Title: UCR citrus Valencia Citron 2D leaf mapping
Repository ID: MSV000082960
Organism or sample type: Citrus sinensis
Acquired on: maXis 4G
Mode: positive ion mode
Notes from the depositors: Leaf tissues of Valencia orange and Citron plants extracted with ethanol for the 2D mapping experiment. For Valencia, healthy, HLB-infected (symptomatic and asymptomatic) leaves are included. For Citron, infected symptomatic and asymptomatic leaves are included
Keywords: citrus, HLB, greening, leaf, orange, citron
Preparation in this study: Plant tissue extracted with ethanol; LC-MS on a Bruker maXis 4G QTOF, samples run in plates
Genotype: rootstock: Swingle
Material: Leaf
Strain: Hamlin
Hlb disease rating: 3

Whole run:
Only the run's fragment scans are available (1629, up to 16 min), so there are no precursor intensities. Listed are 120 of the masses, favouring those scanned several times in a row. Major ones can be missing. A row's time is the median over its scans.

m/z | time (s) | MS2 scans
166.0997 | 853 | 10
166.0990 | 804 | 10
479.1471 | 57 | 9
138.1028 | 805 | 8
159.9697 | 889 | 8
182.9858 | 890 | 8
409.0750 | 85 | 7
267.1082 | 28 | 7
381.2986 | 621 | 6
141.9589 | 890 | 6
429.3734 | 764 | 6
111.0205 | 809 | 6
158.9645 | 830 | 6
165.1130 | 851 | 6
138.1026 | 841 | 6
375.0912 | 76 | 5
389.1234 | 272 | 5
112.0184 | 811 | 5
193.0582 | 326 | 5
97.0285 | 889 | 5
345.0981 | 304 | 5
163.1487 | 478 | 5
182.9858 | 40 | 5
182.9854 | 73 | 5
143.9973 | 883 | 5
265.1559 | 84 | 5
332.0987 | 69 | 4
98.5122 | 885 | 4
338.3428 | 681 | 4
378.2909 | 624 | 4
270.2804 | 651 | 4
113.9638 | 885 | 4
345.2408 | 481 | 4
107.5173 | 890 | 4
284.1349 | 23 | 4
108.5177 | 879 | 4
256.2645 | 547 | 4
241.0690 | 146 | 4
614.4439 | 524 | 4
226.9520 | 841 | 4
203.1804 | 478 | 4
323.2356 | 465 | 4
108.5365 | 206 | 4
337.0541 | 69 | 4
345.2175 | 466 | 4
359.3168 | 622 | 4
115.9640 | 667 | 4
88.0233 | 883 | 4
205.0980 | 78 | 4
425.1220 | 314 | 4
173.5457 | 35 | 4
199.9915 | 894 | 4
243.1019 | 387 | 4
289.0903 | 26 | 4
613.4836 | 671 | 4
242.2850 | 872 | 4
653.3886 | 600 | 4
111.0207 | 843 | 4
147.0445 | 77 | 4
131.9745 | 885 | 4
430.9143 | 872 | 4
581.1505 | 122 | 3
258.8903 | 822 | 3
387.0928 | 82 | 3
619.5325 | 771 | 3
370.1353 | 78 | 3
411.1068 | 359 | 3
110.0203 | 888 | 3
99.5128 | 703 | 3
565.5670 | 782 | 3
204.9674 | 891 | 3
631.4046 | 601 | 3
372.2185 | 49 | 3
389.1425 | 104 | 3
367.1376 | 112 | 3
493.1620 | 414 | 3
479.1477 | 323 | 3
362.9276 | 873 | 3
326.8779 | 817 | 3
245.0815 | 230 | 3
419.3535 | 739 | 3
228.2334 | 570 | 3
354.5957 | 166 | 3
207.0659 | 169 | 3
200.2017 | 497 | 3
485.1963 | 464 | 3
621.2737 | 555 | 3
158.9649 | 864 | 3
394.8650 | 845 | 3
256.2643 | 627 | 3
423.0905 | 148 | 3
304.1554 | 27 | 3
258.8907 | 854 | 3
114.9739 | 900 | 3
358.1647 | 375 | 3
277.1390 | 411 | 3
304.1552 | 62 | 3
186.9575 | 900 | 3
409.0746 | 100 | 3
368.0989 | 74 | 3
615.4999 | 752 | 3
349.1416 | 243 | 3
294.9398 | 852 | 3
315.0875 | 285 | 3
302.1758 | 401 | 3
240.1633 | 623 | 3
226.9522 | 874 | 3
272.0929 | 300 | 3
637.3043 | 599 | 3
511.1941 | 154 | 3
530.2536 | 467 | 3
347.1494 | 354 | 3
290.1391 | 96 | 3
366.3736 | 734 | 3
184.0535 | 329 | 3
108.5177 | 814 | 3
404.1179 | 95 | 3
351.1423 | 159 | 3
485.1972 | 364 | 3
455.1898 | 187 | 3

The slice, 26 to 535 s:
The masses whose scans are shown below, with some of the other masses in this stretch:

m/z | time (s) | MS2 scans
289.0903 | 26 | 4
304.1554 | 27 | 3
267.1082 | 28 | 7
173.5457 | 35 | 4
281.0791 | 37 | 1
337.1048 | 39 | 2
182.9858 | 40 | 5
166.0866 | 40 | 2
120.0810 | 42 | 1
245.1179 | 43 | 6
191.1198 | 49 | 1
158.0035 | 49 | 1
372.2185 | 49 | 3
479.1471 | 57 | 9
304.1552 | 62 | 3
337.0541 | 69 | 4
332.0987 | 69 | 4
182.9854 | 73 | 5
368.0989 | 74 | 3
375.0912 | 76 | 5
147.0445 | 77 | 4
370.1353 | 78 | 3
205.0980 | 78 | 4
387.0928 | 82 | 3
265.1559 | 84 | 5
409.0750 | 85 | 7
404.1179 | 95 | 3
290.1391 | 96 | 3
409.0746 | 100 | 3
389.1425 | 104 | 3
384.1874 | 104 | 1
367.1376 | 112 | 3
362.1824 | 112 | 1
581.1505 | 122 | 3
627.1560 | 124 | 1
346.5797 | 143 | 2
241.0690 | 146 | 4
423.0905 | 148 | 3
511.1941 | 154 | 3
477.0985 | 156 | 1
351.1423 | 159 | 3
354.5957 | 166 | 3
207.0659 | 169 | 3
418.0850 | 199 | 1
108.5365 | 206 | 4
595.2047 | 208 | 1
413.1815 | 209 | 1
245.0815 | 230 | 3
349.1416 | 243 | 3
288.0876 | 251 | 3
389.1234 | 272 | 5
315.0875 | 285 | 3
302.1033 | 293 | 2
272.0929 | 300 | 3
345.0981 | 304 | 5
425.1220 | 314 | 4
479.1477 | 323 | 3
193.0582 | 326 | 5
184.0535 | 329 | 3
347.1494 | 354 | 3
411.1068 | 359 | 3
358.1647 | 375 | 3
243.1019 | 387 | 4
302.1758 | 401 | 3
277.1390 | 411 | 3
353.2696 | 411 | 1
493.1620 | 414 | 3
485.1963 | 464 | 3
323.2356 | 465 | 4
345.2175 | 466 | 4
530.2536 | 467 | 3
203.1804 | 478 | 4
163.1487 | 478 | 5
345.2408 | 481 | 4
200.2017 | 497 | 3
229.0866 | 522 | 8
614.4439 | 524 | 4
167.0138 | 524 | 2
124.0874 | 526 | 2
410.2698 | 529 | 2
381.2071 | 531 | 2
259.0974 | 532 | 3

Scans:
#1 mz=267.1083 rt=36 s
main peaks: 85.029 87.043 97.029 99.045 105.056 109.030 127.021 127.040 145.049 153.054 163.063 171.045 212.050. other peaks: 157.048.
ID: Tentative composition C10H19O8+.
Peak formulas, by exact mass: 153.054 = C8H9O3+; 145.049 = C6H9O4+ loss of C4H10O4; 127.040 = C6H7O3+; 105.056 = C4H9O3+ loss of C6H10O5; 99.045 = C5H7O2+ loss of C5H12O6; 97.029 = C5H5O2+; 87.043 = C4H7O2+ loss of C6H12O6; 85.029 = C4H5O2+ loss of C6H14O6

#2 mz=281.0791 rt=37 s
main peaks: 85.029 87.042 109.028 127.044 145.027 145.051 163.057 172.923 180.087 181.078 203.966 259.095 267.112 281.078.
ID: Ion formula C15H14NaO4+; adduct and structure open. Another ion of the same compound would help confirm this. Much of the strong signal is not assigned to this ion.

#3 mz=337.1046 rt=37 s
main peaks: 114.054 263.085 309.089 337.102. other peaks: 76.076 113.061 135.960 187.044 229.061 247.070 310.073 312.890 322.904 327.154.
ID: Tentative composition C16H21N2O2S2+. This scan alone may not settle the call.
Peak formulas, by exact mass: 337.102 = C16H21N2O2S2+ precursor; 263.085 = C13H15N2O2S+ loss of C3H6S; 114.054 = C5H8NO2+; 113.061 = C6H9O2+; 76.076 = C3H10NO+

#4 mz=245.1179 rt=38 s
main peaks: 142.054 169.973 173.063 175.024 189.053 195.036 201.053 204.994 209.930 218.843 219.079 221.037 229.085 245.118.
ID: Ion formula C15H17O3+; adduct and structure open. This scan alone may not settle the call.

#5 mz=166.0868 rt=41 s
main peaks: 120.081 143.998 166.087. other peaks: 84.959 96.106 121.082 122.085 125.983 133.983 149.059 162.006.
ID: [M+H]+ of C9H11NO2, probably Phenylalanine, NC(Cc1ccccc1)C(=O)O. This scan alone may not settle the call.
Candidates for C9H11NO2 [M+H]+, with the chance of each: Phenylalanine, NC(Cc1ccccc1)C(=O)O, p=0.81; something else, p=0.19
Peak formulas, by exact mass: 166.087 = C9H12NO2+ precursor; 149.059 = C9H9O2+ loss of NH3; 120.081 = C8H10N+ phenylalanine immonium

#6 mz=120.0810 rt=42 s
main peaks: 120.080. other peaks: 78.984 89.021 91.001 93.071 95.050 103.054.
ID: Tentative composition C8H10N+.

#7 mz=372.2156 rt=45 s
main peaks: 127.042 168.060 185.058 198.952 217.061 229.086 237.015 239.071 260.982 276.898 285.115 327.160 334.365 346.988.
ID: Tentative composition C22H30NO4+. This scan alone may not settle the call.
Peak formulas, by exact mass: 327.160 = C20H23O4+ loss of C2H7N; 285.115 = C17H17O4+ loss of C5H13N; 229.086 = C14H13O3+ loss of C8H17NO; 185.058 = C12H9O2+ loss of C10H21NO2

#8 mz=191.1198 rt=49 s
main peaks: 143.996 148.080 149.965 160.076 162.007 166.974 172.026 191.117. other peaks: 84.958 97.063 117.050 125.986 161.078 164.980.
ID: C11H15N2O+; most likely C11H14N2O as [M+H]+. No structure assigned. This scan alone may not settle the call.
Candidates for C11H14N2O [M+H]+, with the chance of each: N-Methylserotonin, CNCCc1c[nH]c2ccc(O)cc12, p=0.20; Norpsilocin, CNCCc1c[nH]c2cccc(O)c12, p=0.06; alline, CN1CCC2(O)c3ccccc3NC12, p=0.04; something else, p=0.70
Peak formulas, by exact mass: 191.117 = C11H15N2O+ precursor; 160.076 = C10H10NO+ loss of CH5N

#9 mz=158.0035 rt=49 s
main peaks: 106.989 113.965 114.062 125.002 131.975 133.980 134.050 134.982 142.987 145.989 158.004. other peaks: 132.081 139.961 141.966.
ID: Likely inorganic or metal-containing ion.

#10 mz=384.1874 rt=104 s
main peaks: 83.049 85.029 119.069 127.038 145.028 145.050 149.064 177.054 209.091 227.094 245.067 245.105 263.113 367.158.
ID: C15H30NO10+; most likely C15H26O10 as [M+NH4]+. No structure assigned.
Peak formulas, by exact mass: 367.158 = C15H27O10+ loss of NH3; 263.113 = C11H19O7+ loss of C4H11NO3; 177.054 = C10H9O3+; 145.050 = C6H9O4+; 145.028 = C9H5O2+; 127.038 = C6H7O3+; 119.069 = C5H11O3+; 85.029 = C4H5O2+; 83.049 = C5H7O+

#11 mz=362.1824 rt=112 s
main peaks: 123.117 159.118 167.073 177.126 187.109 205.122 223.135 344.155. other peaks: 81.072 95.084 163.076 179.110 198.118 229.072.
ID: Ion formula C16H28NO8+; adduct and structure open.
Peak formulas, by exact mass: 229.072 = C10H13O6+ loss of C6H15NO2; 223.135 = C13H19O3+ loss of C3H9NO5; 205.122 = C13H17O2+; 177.126 = C12H17O+ loss of C4H11NO7; 163.076 = C10H11O2+; 159.118 = C12H15+; 123.117 = C9H15+

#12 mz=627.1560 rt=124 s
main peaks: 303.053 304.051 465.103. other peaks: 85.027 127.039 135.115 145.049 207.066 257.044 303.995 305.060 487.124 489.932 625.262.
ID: Ion formula C27H31O17+; adduct and structure open. Likely class: Flavonoids.
Peak formulas, by exact mass: 487.124 = C24H23O11+ loss of C3H8O6; 465.103 = C21H21O12+ loss of C6H10O5; 303.053 = C15H11O7+; 145.049 = C6H9O4+

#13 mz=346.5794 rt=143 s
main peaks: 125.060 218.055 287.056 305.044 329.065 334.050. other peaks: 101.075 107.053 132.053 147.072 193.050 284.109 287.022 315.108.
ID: No formula scored well. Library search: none.

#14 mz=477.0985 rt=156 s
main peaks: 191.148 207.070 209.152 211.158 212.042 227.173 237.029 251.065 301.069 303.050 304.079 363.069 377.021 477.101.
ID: Mass differences fit C6H8O6 to 301.069. No formula scored well. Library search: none.

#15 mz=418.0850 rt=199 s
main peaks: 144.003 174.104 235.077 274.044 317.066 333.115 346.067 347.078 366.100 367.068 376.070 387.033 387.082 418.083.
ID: Formula C20H14F3N3O2S ([M+H]+), rings plus double bonds: 14. No structure assigned.
Peak formulas, by exact mass: 418.083 = C20H15F3N3O2S+ precursor; 376.070 = C18H13F3N3OS+ loss of C2H2O

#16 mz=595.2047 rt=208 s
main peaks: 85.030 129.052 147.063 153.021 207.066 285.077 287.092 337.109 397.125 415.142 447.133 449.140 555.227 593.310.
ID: Ion formula C28H35O14+; adduct and structure open.
Peak formulas, by exact mass: 447.133 = C22H23O10+ loss of C6H12O4; 415.142 = C22H23O8+ loss of C6H12O6; 397.125 = C22H21O7+ loss of C6H14O7; 337.109 = C20H17O5+; 287.092 = C16H15O5+; 285.077 = C16H13O5+; 207.066 = C11H11O4+

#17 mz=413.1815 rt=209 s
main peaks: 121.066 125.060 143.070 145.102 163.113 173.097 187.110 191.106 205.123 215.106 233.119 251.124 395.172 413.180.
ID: Ion formula C20H29O9+; adduct and structure open.
Peak formulas, by exact mass: 413.180 = C20H29O9+ precursor; 395.172 = C20H27O8+ loss of H2O; 233.119 = C14H17O3+ loss of C6H12O6; 215.106 = C14H15O2+ loss of C6H14O7; 205.123 = C13H17O2+; 191.106 = C12H15O2+; 173.097 = C12H13O+; 163.113 = C11H15O+; 145.102 = C11H13+; 143.070 = C7H11O3+; 125.060 = C7H9O2+; 121.066 = C8H9O+

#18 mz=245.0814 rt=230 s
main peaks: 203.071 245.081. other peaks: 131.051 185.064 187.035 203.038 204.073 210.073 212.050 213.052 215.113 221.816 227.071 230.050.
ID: Ion formula C14H13O4+; adduct and structure open.
Peak formulas, by exact mass: 245.081 = C14H13O4+ precursor; 227.071 = C14H11O3+ loss of H2O; 203.071 = C12H11O3+ loss of C2H2O

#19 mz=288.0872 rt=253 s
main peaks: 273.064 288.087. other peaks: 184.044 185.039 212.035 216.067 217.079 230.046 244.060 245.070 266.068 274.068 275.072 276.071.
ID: C15H14NO5+; most likely C15H13NO5 as [M+H]+. No structure assigned.
Peak formulas, by exact mass: 288.087 = C15H14NO5+ precursor; 230.046 = C12H8NO4+ loss of C3H6O; 216.067 = C12H10NO3+ loss of C3H4O2

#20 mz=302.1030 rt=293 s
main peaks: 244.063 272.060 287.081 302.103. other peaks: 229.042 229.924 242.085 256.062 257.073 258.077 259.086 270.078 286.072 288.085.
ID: C16H16NO5+; most likely C16H15NO5 as [M+H]+. No structure assigned.
Candidates for C16H15NO5 [M+H]+, with the chance of each: Citpressine I, COc1cc(O)c2c(=O)c3ccc(O)c(OC)c3n(C)c2c1, p=0.06; 1,6-dihydroxy-2,3-dimethoxy-10-methylacridin-9-one, COc1cc2c(c(O)c1OC)c(=O)c1ccc(O)cc1n2C, p=0.05; something else, p=0.89
Peak formulas, by exact mass: 302.103 = C16H16NO5+ precursor; 286.072 = C15H12NO5+ loss of CH4; 244.063 = C13H10NO4+ loss of C3H6O

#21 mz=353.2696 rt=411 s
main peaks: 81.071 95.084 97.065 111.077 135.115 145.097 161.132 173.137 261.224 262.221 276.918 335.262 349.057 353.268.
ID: Ion formula C21H37O4+; adduct and structure open.
Peak formulas, by exact mass: 353.268 = C21H37O4+ precursor; 335.262 = C21H35O3+ loss of H2O; 261.224 = C18H29O+ loss of C3H8O3; 161.132 = C12H17+ loss of C9H20O4; 97.065 = C6H9O+; 81.071 = C6H9+

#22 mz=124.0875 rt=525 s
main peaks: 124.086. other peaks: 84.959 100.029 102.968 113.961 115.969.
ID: C6H10N3+; most likely C6H9N3 as [M+H]+. No structure assigned.

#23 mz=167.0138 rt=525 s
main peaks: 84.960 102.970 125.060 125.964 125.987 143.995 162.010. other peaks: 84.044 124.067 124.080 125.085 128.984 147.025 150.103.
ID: Likely calcium adduct ion: CaC5H7N2O2+.

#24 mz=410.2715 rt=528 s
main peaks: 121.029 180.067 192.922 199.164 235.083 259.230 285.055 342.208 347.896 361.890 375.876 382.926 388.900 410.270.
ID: Tentative composition C26H36NO3+. This scan alone may not settle the call.

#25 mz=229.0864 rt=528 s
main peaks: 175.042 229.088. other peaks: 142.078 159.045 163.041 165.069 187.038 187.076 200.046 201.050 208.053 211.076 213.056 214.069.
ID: Ion formula C14H13O3+; adduct and structure open.

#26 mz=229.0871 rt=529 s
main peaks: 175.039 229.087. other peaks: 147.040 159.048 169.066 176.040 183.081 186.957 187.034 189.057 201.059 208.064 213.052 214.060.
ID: Tentative composition C14H13O3+.

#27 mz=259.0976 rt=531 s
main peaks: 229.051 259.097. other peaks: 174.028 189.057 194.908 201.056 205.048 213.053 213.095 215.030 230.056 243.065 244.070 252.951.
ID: C15H15O4+; most likely C15H14O4 as [M+H]+. No structure assigned.

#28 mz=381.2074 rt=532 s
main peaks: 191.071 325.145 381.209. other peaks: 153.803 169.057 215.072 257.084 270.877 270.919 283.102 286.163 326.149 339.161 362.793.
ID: Tentative composition C24H29O4+. This scan alone may not settle the call.

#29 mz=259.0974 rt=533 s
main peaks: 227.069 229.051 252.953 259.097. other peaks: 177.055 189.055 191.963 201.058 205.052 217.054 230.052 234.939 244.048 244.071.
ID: C15H15O4+; most likely C15H14O4 as [M+H]+. No structure assigned.
Candidates for C15H14O4 [M+H]+, with the chance of each: 5-Methoxyseselin, COc1cc2c(c3oc(=O)ccc13)C=CC(C)(C)O2, p=0.09; Xanthoxyletin, COc1c2c(cc3oc(=O)ccc13)OC(C)(C)C=C2, p=0.08; Alloxanthoxyletin, COc1cc2oc(=O)ccc2c2c1C=CC(C)(C)O2, p=0.06; something else, p=0.77
Peak formulas, by exact mass: 259.097 = C15H15O4+ precursor; 229.051 = C13H9O4+ loss of C2H6; 227.069 = C14H11O3+ loss of CH4O; 205.052 = C11H9O4+ loss of C4H6; 189.055 = C11H9O3+ loss of C4H6O; 177.055 = C10H9O3+ loss of C5H6O

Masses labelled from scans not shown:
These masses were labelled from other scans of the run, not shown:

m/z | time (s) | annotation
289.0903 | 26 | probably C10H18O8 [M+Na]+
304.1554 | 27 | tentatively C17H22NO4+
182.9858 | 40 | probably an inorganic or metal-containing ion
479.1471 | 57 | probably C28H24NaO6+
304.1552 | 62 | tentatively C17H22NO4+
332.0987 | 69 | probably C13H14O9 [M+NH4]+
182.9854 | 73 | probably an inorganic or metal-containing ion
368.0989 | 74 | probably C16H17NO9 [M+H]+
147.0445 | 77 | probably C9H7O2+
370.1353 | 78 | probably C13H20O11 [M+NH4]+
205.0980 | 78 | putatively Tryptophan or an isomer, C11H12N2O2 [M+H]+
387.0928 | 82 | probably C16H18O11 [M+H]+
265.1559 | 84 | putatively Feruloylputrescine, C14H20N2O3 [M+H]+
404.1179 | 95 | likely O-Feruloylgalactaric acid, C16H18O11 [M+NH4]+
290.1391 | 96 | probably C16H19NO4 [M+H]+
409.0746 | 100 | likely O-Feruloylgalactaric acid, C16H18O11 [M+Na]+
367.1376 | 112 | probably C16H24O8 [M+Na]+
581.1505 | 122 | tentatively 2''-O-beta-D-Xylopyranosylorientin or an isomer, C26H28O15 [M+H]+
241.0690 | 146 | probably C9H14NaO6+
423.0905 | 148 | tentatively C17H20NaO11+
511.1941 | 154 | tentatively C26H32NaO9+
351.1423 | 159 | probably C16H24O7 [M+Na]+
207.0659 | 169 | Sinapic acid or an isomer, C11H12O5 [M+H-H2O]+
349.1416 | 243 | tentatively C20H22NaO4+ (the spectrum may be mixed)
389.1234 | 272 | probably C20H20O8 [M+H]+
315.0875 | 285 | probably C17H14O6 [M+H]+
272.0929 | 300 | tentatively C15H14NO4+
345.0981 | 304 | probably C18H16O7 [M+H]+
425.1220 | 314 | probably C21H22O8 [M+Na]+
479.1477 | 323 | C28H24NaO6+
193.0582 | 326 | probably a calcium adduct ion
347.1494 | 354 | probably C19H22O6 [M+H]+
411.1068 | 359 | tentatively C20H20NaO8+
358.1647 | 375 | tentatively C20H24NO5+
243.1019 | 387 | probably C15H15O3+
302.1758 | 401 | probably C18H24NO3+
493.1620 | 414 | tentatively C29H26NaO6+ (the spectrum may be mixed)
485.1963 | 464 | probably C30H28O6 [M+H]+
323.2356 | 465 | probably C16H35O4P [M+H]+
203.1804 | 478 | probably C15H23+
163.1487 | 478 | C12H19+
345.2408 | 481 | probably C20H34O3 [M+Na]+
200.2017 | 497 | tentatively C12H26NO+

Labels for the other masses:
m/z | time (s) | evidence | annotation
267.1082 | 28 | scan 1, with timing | probably [M+H]+ of the molecule that gives 289.0903 (C10H18O8)
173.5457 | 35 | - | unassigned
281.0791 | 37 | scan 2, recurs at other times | probably C15H14NaO4+ (the spectrum may be mixed) (perhaps background, or a peak's tail)
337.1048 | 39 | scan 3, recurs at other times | tentatively C16H21N2O2S2+ (perhaps background, or a peak's tail)
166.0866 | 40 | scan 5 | likely Phenylalanine, C9H11NO2 [M+H]+
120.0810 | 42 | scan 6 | tentatively C8H10N+
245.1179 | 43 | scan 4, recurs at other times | probably C15H17O3+ (perhaps background, or a peak's tail)
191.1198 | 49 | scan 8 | probably C11H14N2O [M+H]+
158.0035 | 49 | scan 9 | probably an inorganic or metal-containing ion
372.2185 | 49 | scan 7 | tentatively C22H30NO4+
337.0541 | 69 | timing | probably [M+Na]+ of the molecule that gives 332.0987 (C13H14O9)
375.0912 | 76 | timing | probably [M+Na]+ of the molecule that gives 370.1353 (C13H20O11)
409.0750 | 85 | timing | probably [M+Na]+ of the molecule that gives 387.0928 (C16H18O11)
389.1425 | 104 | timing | probably [M+Na]+ of the molecule that gives 384.1874 (C15H26O10)
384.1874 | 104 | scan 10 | probably C15H26O10 [M+NH4]+
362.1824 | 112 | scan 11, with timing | probably [M+NH4]+ of the molecule that gives 367.1376 (C16H24O8)
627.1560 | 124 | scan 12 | C27H31O17+
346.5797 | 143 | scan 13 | unassigned
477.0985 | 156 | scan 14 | unassigned
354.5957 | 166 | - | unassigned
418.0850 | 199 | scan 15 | probably C20H14F3N3O2S [M+H]+
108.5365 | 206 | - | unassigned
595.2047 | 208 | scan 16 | C28H35O14+
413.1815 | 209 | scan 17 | C20H29O9+
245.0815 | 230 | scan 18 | C14H13O4+
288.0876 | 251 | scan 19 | probably C15H13NO5 [M+H]+
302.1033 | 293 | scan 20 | probably C16H15NO5 [M+H]+
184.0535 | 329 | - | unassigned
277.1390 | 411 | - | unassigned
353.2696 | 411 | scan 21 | C21H37O4+
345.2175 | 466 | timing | probably [M+Na]+ of the molecule that gives 323.2356 (C16H35O4P)
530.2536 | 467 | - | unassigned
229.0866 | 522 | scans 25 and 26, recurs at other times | probably C14H13O3+ (perhaps background, or a peak's tail)
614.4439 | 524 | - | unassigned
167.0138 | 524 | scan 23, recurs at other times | probably a calcium adduct ion (perhaps background, or a peak's tail)
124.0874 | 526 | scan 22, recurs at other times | probably C6H9N3 [M+H]+ (perhaps background, or a peak's tail)
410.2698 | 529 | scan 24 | tentatively C26H36NO3+
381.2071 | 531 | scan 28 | tentatively C24H29O4+
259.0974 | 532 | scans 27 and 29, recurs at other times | probably C15H14O4 [M+H]+ (perhaps background, or a peak's tail)

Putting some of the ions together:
- At 26 s, 2 masses probably come from one molecule, C10H18O8: 289.0903 [M+Na]+ and 267.1082 [M+H]+.
- At 69 s, 2 masses probably come from one molecule, C13H14O9: 332.0987 [M+NH4]+ and 337.0541 [M+Na]+.
- At 78 s, 2 masses probably come from one molecule, C13H20O11: 370.1353 [M+NH4]+ and 375.0912 [M+Na]+.
- At 82 s, 2 masses probably come from one molecule, C16H18O11: 387.0928 [M+H]+ and 409.0750 [M+Na]+.
- At 104 s, 2 masses probably come from one molecule, C15H26O10: 384.1874 [M+NH4]+ and 389.1425 [M+Na]+.
- At 112 s, 2 masses probably come from one molecule, C16H24O8: 367.1376 [M+Na]+ and 362.1824 [M+NH4]+.
- At 465 s, 2 masses probably come from one molecule, C16H35O4P: 323.2356 [M+H]+ and 345.2175 [M+Na]+.